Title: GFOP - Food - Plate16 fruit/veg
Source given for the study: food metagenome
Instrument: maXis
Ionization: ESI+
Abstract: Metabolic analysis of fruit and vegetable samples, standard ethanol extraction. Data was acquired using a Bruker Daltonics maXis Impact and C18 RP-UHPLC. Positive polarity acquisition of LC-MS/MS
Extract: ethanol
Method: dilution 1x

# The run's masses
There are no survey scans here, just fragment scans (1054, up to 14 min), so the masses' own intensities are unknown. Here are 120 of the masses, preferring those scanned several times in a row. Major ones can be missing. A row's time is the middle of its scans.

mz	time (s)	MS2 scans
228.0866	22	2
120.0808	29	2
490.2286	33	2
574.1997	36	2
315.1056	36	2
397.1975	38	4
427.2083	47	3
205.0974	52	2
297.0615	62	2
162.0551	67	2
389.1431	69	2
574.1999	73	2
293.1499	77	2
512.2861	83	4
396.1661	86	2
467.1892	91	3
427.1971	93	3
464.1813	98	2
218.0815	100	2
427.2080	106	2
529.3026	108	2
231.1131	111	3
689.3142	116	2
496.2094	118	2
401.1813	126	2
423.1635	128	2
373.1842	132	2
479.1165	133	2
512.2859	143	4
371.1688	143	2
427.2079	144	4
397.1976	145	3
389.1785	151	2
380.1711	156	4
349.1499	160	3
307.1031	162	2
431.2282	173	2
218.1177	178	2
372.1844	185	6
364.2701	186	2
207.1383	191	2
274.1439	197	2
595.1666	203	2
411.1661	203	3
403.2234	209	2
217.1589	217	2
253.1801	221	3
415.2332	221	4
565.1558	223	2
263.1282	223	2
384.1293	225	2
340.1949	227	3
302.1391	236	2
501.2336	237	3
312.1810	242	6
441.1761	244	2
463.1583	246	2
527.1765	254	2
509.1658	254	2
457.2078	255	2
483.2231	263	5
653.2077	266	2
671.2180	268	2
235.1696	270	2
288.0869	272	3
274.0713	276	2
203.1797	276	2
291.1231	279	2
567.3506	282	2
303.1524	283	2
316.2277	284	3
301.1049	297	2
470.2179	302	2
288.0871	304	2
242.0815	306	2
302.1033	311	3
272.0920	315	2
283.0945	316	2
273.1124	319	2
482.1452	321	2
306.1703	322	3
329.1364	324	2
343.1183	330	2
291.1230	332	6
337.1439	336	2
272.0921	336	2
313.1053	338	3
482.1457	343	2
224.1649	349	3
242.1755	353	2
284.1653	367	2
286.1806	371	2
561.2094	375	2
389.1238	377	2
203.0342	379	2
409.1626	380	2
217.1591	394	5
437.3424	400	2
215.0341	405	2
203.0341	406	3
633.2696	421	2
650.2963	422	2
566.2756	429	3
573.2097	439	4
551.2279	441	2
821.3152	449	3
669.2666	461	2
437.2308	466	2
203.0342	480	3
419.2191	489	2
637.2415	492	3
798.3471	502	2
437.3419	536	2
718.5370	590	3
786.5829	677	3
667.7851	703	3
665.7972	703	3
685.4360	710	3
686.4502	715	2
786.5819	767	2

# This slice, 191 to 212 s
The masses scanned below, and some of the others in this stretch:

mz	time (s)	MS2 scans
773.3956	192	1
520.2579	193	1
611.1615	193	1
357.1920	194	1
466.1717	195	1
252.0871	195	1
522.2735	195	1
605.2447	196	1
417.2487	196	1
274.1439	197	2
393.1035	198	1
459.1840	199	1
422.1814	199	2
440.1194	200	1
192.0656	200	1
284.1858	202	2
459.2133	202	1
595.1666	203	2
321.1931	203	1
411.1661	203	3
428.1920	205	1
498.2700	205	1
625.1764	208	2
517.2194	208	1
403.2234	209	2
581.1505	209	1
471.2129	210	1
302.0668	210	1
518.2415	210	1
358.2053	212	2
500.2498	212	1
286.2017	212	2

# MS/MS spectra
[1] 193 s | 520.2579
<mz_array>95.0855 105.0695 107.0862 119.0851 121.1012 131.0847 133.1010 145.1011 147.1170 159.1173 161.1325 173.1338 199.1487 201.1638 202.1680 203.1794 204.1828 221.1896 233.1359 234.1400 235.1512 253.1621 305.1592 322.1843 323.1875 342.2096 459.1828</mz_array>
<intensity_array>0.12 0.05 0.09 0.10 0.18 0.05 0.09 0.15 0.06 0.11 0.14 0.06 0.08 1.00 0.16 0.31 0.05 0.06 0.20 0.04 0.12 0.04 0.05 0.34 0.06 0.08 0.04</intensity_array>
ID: Ion formula probably C24H42NO9S+. Estimated probability 0.70.
Peak formulas, by exact mass:
- 342.2096 C18H32NO3S+ (loss of C6H10O6)
- 322.1843 C18H28NO2S+ (loss of C6H14O7)
- 305.1592 C14H25O7+
- 253.1621 C15H25OS+
- 235.1512 C15H23S+
- 233.1359 C15H21S+
- 221.1896 C15H25O+
- 203.1794 C15H23+
- 201.1638 C15H21+
- 199.1487 C15H19+
- 161.1325 C12H17+
- 159.1173 C12H15+
- 147.1170 C11H15+
- 145.1011 C11H13+
- 133.1010 C10H13+
- 131.0847 C10H11+
- 121.1012 C9H13+
- 119.0851 C9H11+
- 107.0862 C8H11+
- 105.0695 C8H9+
- 95.0855 C7H11+

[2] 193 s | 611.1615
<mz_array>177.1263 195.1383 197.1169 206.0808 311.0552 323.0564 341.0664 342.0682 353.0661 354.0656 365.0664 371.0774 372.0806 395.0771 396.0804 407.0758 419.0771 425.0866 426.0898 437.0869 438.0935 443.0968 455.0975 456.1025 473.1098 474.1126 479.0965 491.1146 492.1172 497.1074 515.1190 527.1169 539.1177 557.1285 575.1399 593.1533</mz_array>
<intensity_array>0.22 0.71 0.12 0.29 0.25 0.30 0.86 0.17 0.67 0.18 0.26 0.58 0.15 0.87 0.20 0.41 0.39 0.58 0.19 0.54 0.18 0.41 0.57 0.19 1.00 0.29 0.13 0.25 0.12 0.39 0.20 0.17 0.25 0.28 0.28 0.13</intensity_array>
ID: The ion is C27H31O16+.

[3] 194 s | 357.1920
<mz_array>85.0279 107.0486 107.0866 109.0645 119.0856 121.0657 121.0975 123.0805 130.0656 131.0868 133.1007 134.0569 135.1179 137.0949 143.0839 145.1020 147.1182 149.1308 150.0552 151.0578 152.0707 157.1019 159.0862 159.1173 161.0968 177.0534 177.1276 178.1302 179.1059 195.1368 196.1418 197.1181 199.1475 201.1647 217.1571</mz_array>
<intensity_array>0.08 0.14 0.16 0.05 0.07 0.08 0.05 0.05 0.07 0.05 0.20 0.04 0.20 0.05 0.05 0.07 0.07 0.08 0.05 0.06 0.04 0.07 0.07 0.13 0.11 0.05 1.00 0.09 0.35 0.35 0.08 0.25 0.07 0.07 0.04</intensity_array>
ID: Likely formula C18H28O7 ([M+H]+, ion C18H29O7+). Estimated probability 0.80.
Peak formulas, by exact mass:
- 201.1647 C15H21+ (loss of C3H8O7)
- 199.1475 C15H19+
- 197.1181 C11H17O3+ (loss of C7H12O4)
- 179.1059 C11H15O2+ (loss of C7H14O5)
- 177.1276 C12H17O+ (loss of C6H12O6)
- 161.0968 C11H13O+ (loss of C7H16O6)
- 159.1173 C12H15+ (loss of C6H14O7)
- 157.1019 C12H13+
- 145.1020 C11H13+
- 133.1007 C10H13+
- 123.0805 C8H11O+
- 121.0657 C8H9O+
- 119.0856 C9H11+
- 109.0645 C7H9O+
- 107.0486 C7H7O+
- 85.0279 C4H5O2+

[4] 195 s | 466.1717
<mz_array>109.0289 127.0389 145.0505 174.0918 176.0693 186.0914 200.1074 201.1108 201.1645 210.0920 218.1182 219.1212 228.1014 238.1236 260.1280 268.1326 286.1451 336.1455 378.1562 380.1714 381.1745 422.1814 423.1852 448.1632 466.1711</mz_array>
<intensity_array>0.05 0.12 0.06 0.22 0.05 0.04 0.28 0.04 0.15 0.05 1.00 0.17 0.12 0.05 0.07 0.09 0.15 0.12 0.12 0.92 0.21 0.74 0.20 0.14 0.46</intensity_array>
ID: Candidate ion formulas, none certain: C19H30N3NaO7P+ 0.26. Neutral losses: CO2 to 422.1814, C3H2O3 to 380.1714. Fragments with one fitting formula: 127.0389 C6H7O3+.

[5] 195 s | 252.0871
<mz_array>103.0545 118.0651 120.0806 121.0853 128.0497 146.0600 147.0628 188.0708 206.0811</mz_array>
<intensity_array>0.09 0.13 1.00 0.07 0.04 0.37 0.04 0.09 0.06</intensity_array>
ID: [M+H]+ of C12H13NO5; best candidate, uncertain: n-carboxyacetyl-d-phenylalanine, O=C(O)CC(=O)NC(Cc1ccccc1)C(=O)O. Estimated probability 0.52.
Ranked candidates for C12H13NO5 [M+H]+:
- n-carboxyacetyl-d-phenylalanine, O=C(O)CC(=O)NC(Cc1ccccc1)C(=O)O (52%)
- other (48%)
Peak formulas, by exact mass:
- 206.0811 C11H12NO3+ (loss of CH2O2)
- 188.0708 C11H10NO2+ (loss of CH2O2 + H2O)
- 146.0600 C9H8NO+ (loss of C3H6O4)
- 128.0497 C9H6N+ (loss of C3H8O5)
- 120.0806 C8H10N+ (loss of C4H4O5)
- 118.0651 C8H8N+ (loss of C4H6O5)
- 103.0545 C8H7+ (loss of C4H7NO5)

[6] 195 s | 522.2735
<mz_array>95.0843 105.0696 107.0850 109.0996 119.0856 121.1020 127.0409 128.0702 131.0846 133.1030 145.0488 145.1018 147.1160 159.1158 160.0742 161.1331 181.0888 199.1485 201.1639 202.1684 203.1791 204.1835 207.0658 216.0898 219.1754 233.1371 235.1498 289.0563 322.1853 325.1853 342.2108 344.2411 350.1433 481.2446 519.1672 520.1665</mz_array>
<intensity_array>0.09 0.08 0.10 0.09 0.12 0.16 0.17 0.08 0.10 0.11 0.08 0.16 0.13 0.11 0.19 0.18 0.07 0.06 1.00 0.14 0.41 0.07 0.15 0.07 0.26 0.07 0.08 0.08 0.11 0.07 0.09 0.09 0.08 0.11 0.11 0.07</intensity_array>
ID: Fragments with one fitting formula: 161.1331 C12H17+, 145.1018 C11H13+, 119.0856 C9H11+, 107.0850 C8H11+, 105.0696 C8H9+.

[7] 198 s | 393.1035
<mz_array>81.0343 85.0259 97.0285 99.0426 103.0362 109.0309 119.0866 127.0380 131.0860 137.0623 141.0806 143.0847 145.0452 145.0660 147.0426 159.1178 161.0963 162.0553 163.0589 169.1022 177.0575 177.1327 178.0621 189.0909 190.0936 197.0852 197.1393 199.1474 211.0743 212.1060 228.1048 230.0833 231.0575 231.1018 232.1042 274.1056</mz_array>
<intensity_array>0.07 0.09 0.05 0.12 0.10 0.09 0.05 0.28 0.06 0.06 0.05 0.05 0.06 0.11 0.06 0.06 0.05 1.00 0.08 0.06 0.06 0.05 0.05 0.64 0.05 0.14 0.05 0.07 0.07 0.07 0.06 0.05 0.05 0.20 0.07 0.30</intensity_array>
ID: Fragments with one fitting formula: 131.0860 C10H11+, 97.0285 C5H5O2+.

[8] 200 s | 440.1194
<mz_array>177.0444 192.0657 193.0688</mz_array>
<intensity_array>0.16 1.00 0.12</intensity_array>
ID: Likely formula C19H21NO11 ([M+H]+, ion C19H22NO11+). Estimated probability 0.84. Class: Organooxygen compounds.
Peak formulas, by exact mass:
- 192.0657 C10H10NO3+

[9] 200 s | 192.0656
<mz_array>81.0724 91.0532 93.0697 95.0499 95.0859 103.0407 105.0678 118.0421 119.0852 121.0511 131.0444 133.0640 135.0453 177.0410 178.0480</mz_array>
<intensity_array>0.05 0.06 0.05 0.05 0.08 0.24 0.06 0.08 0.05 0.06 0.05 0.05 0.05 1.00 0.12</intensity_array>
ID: Ion formula probably C10H10NO3+. The call may need more than this one scan.

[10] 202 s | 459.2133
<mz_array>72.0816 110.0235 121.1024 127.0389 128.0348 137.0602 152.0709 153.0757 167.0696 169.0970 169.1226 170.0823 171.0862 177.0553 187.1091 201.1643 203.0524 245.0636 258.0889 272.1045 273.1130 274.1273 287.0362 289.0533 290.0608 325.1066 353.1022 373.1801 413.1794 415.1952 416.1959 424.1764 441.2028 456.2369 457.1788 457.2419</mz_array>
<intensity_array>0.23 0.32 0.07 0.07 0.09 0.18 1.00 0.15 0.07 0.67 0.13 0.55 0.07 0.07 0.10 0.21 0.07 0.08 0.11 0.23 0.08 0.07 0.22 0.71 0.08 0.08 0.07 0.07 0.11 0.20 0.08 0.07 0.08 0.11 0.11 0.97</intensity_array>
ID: Fragments with one fitting formula: 169.1226 C10H17O2+, 169.0970 C8H13N2O2+, 152.0709 C8H10NO2+, 137.0602 C8H9O2+, 128.0348 C5H6NO3+, 127.0389 C6H7O3+, 110.0235 C5H4NO2+.

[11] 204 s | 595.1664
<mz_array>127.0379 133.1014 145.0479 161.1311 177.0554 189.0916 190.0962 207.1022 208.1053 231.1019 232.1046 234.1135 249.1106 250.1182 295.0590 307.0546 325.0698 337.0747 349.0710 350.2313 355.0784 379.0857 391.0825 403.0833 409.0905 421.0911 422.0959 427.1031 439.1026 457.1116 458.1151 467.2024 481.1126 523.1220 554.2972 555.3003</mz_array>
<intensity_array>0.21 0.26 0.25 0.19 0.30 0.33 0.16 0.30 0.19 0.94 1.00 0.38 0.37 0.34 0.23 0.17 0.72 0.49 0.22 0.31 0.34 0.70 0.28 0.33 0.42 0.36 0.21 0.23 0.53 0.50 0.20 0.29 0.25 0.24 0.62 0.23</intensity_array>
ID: The ion is C27H31O15+.

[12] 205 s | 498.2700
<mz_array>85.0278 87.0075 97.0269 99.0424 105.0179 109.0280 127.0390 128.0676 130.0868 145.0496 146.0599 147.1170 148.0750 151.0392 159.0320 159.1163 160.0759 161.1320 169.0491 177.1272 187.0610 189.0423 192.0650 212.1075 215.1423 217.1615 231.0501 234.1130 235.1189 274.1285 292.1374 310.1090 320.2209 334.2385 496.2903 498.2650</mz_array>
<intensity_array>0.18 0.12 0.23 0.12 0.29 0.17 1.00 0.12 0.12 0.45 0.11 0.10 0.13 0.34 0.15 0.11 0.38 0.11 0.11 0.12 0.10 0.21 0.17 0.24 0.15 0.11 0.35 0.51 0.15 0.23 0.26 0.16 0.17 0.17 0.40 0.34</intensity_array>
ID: Ion formula probably C25H40NO9+. Estimated probability 0.56.
Peak formulas, by exact mass:
- 498.2650 C25H40NO9+ precursor
- 334.2385 C20H32NO3+ (loss of C5H8O6)
- 320.2209 C19H30NO3+ (loss of C6H10O6)
- 274.1285 C12H20NO6+
- 234.1130 C13H16NO3+
- 231.0501 C9H11O7+
- 215.1423 C15H19O+
- 212.1075 C14H14NO+
- 192.0650 C10H10NO3+
- 189.0423 C10H7NO3+•
- 187.0610 C8H11O5+
- 177.1272 C12H17O+
- 169.0491 C8H9O4+
- 161.1320 C12H17+
- 160.0759 C10H10NO+
- 159.1163 C12H15+
- 159.0320 C9H5NO2+•
- 151.0392 C8H7O3+
- 147.1170 C11H15+
- 145.0496 C6H9O4+
- 127.0390 C6H7O3+
- 109.0280 C6H5O2+
- 105.0179 C3H5O4+
- 87.0075 C3H3O3+
- 85.0278 C4H5O2+

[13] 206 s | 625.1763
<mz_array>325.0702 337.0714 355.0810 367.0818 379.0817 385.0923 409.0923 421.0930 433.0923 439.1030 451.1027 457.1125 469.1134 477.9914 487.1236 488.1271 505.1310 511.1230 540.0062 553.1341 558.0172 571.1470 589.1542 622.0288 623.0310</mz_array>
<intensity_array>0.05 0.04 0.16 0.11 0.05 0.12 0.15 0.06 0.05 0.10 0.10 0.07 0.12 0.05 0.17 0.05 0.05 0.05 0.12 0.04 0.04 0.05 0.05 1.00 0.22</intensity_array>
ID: The ion is C28H33O16+. Much of the strong signal is not assigned to this ion.

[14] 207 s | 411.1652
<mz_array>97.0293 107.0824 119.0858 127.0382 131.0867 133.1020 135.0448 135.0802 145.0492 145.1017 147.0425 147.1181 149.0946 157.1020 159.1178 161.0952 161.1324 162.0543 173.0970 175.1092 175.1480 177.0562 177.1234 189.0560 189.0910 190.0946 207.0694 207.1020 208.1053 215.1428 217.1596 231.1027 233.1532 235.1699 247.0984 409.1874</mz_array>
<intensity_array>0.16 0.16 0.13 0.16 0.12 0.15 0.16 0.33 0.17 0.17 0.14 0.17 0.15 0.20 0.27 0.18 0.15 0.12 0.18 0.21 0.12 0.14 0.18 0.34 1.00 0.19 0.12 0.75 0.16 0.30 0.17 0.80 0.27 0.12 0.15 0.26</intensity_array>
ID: Ion formula probably C20H27O9+. Estimated probability 0.89.
Peak formulas, by exact mass:
- 235.1699 C15H23O2+ (loss of C5H4O7)
- 233.1532 C15H21O2+ (loss of C5H6O7)
- 217.1596 C15H21O+ (loss of C5H6O8)
- 215.1428 C15H19O+ (loss of C5H8O8)
- 207.1020 C12H15O3+
- 189.0910 C12H13O2+
- 175.1480 C13H19+
- 173.0970 C12H13O+
- 161.1324 C12H17+
- 161.0952 C11H13O+
- 157.1020 C12H13+
- 145.1017 C11H13+
- 145.0492 C6H9O4+
- 135.0802 C9H11O+
- 135.0448 C8H7O2+
- 133.1020 C10H13+
- 127.0382 C6H7O3+
- 119.0858 C9H11+
- 97.0293 C5H5O2+

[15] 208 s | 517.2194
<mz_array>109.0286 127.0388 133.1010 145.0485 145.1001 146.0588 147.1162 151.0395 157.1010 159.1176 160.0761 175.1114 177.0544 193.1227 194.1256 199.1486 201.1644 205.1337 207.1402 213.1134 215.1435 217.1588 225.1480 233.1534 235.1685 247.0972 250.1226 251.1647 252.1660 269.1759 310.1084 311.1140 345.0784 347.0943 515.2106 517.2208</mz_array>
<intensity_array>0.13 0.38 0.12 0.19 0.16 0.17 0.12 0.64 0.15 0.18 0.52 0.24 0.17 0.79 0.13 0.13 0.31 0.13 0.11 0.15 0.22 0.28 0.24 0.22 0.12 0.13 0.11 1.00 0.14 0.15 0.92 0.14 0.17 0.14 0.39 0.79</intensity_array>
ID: Fragments with one fitting formula: 157.1010 C12H13+, 147.1162 C11H15+, 133.1010 C10H13+, 127.0388 C6H7O3+, 109.0286 C6H5O2+.

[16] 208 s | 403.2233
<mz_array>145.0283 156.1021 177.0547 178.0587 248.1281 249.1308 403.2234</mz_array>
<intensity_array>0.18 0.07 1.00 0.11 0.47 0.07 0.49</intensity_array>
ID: Ion formula probably C22H31N2O5+. Estimated probability 0.51.
Peak formulas, by exact mass:
- 403.2234 C22H31N2O5+ precursor
- 248.1281 C14H18NO3+ (loss of C8H13NO2)
- 177.0547 C10H9O3+
- 156.1021 C8H14NO2+
- 145.0283 C9H5O2+

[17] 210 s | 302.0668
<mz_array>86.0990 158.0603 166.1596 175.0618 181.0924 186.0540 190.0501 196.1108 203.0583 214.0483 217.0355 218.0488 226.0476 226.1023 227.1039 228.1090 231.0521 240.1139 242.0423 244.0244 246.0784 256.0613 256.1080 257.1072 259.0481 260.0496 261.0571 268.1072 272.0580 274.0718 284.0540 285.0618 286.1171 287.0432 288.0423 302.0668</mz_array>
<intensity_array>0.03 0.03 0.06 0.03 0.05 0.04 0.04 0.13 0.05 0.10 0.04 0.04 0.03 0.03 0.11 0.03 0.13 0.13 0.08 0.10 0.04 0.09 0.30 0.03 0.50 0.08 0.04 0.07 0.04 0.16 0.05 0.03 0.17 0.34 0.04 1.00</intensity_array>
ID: Ion formula probably C15H12NO6+. Estimated probability 0.57.
Ranked candidates for C15H11NO6 [M+H]+:
- COc1c(O)cc2oc3cc(C)ncc3c(=O)c2c1C(=O)O (14%)
- other (86%)
Peak formulas, by exact mass:
- 302.0668 C15H12NO6+ precursor
- 287.0432 C14H9NO6+•
- 274.0718 C14H12NO5+ (loss of CO)
- 259.0481 C13H9NO5+•
- 256.0613 C14H10NO4+ (loss of CH2O2)
- 231.0521 C12H9NO4+•
- 203.0583 C11H9NO3+•
- 190.0501 C10H8NO3+ (loss of C5H4O3)
- 186.0540 C11H8NO2+ (loss of C4H4O4)
- 158.0603 C10H8NO+ (loss of C5H4O5)

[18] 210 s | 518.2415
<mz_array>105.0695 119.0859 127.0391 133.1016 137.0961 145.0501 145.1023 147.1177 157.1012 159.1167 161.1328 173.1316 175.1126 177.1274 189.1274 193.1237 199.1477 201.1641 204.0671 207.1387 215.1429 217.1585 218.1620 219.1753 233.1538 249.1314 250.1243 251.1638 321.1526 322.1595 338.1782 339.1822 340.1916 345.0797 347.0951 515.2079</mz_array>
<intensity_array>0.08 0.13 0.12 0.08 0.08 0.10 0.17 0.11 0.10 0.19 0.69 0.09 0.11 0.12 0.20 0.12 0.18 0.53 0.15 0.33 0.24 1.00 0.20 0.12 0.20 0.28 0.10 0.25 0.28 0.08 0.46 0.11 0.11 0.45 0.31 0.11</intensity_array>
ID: Neutral losses: C6H12O6 to 338.1782. Fragments with one fitting formula: 161.1328 C12H17+, 159.1167 C12H15+, 157.1012 C12H13+, 137.0961 C9H13O+, 133.1016 C10H13+, 127.0391 C6H7O3+, 119.0859 C9H11+, 105.0695 C8H9+.

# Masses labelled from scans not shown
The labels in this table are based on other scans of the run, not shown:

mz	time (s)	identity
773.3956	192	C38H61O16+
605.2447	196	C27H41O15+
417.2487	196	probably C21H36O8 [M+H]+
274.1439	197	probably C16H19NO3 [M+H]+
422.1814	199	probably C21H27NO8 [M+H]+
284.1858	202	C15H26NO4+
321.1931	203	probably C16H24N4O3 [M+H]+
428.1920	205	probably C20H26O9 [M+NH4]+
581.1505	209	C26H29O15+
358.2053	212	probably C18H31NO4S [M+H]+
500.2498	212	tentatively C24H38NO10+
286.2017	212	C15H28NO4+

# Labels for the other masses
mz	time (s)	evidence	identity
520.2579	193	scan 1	tentatively C24H42NO9S+
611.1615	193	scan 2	probably C27H31O16+
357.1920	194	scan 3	probably C18H28O7 [M+H]+
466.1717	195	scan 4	unknown
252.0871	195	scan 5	tentatively n-carboxyacetyl-d-phenylalanine, C12H13NO5 [M+H]+
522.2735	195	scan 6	unknown
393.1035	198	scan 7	unknown
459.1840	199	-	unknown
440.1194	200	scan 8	probably C19H21NO11 [M+H]+
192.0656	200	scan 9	tentatively C10H10NO3+
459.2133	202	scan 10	unknown
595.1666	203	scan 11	probably C27H31O15+
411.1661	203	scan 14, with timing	probably [M+H]+ of the molecule that gives 428.1920 (C20H26O9)
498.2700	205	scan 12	tentatively C25H40NO9+
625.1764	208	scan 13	probably C28H33O16+ (the spectrum may be mixed)
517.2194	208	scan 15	unknown
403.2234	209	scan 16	tentatively C22H31N2O5+
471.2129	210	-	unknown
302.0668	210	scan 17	tentatively C15H12NO6+
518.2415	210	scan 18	unknown

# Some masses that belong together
- At 205 s, 2 masses probably come from one molecule, C20H26O9: 428.1920 [M+NH4]+ and 411.1661 [M+H]+.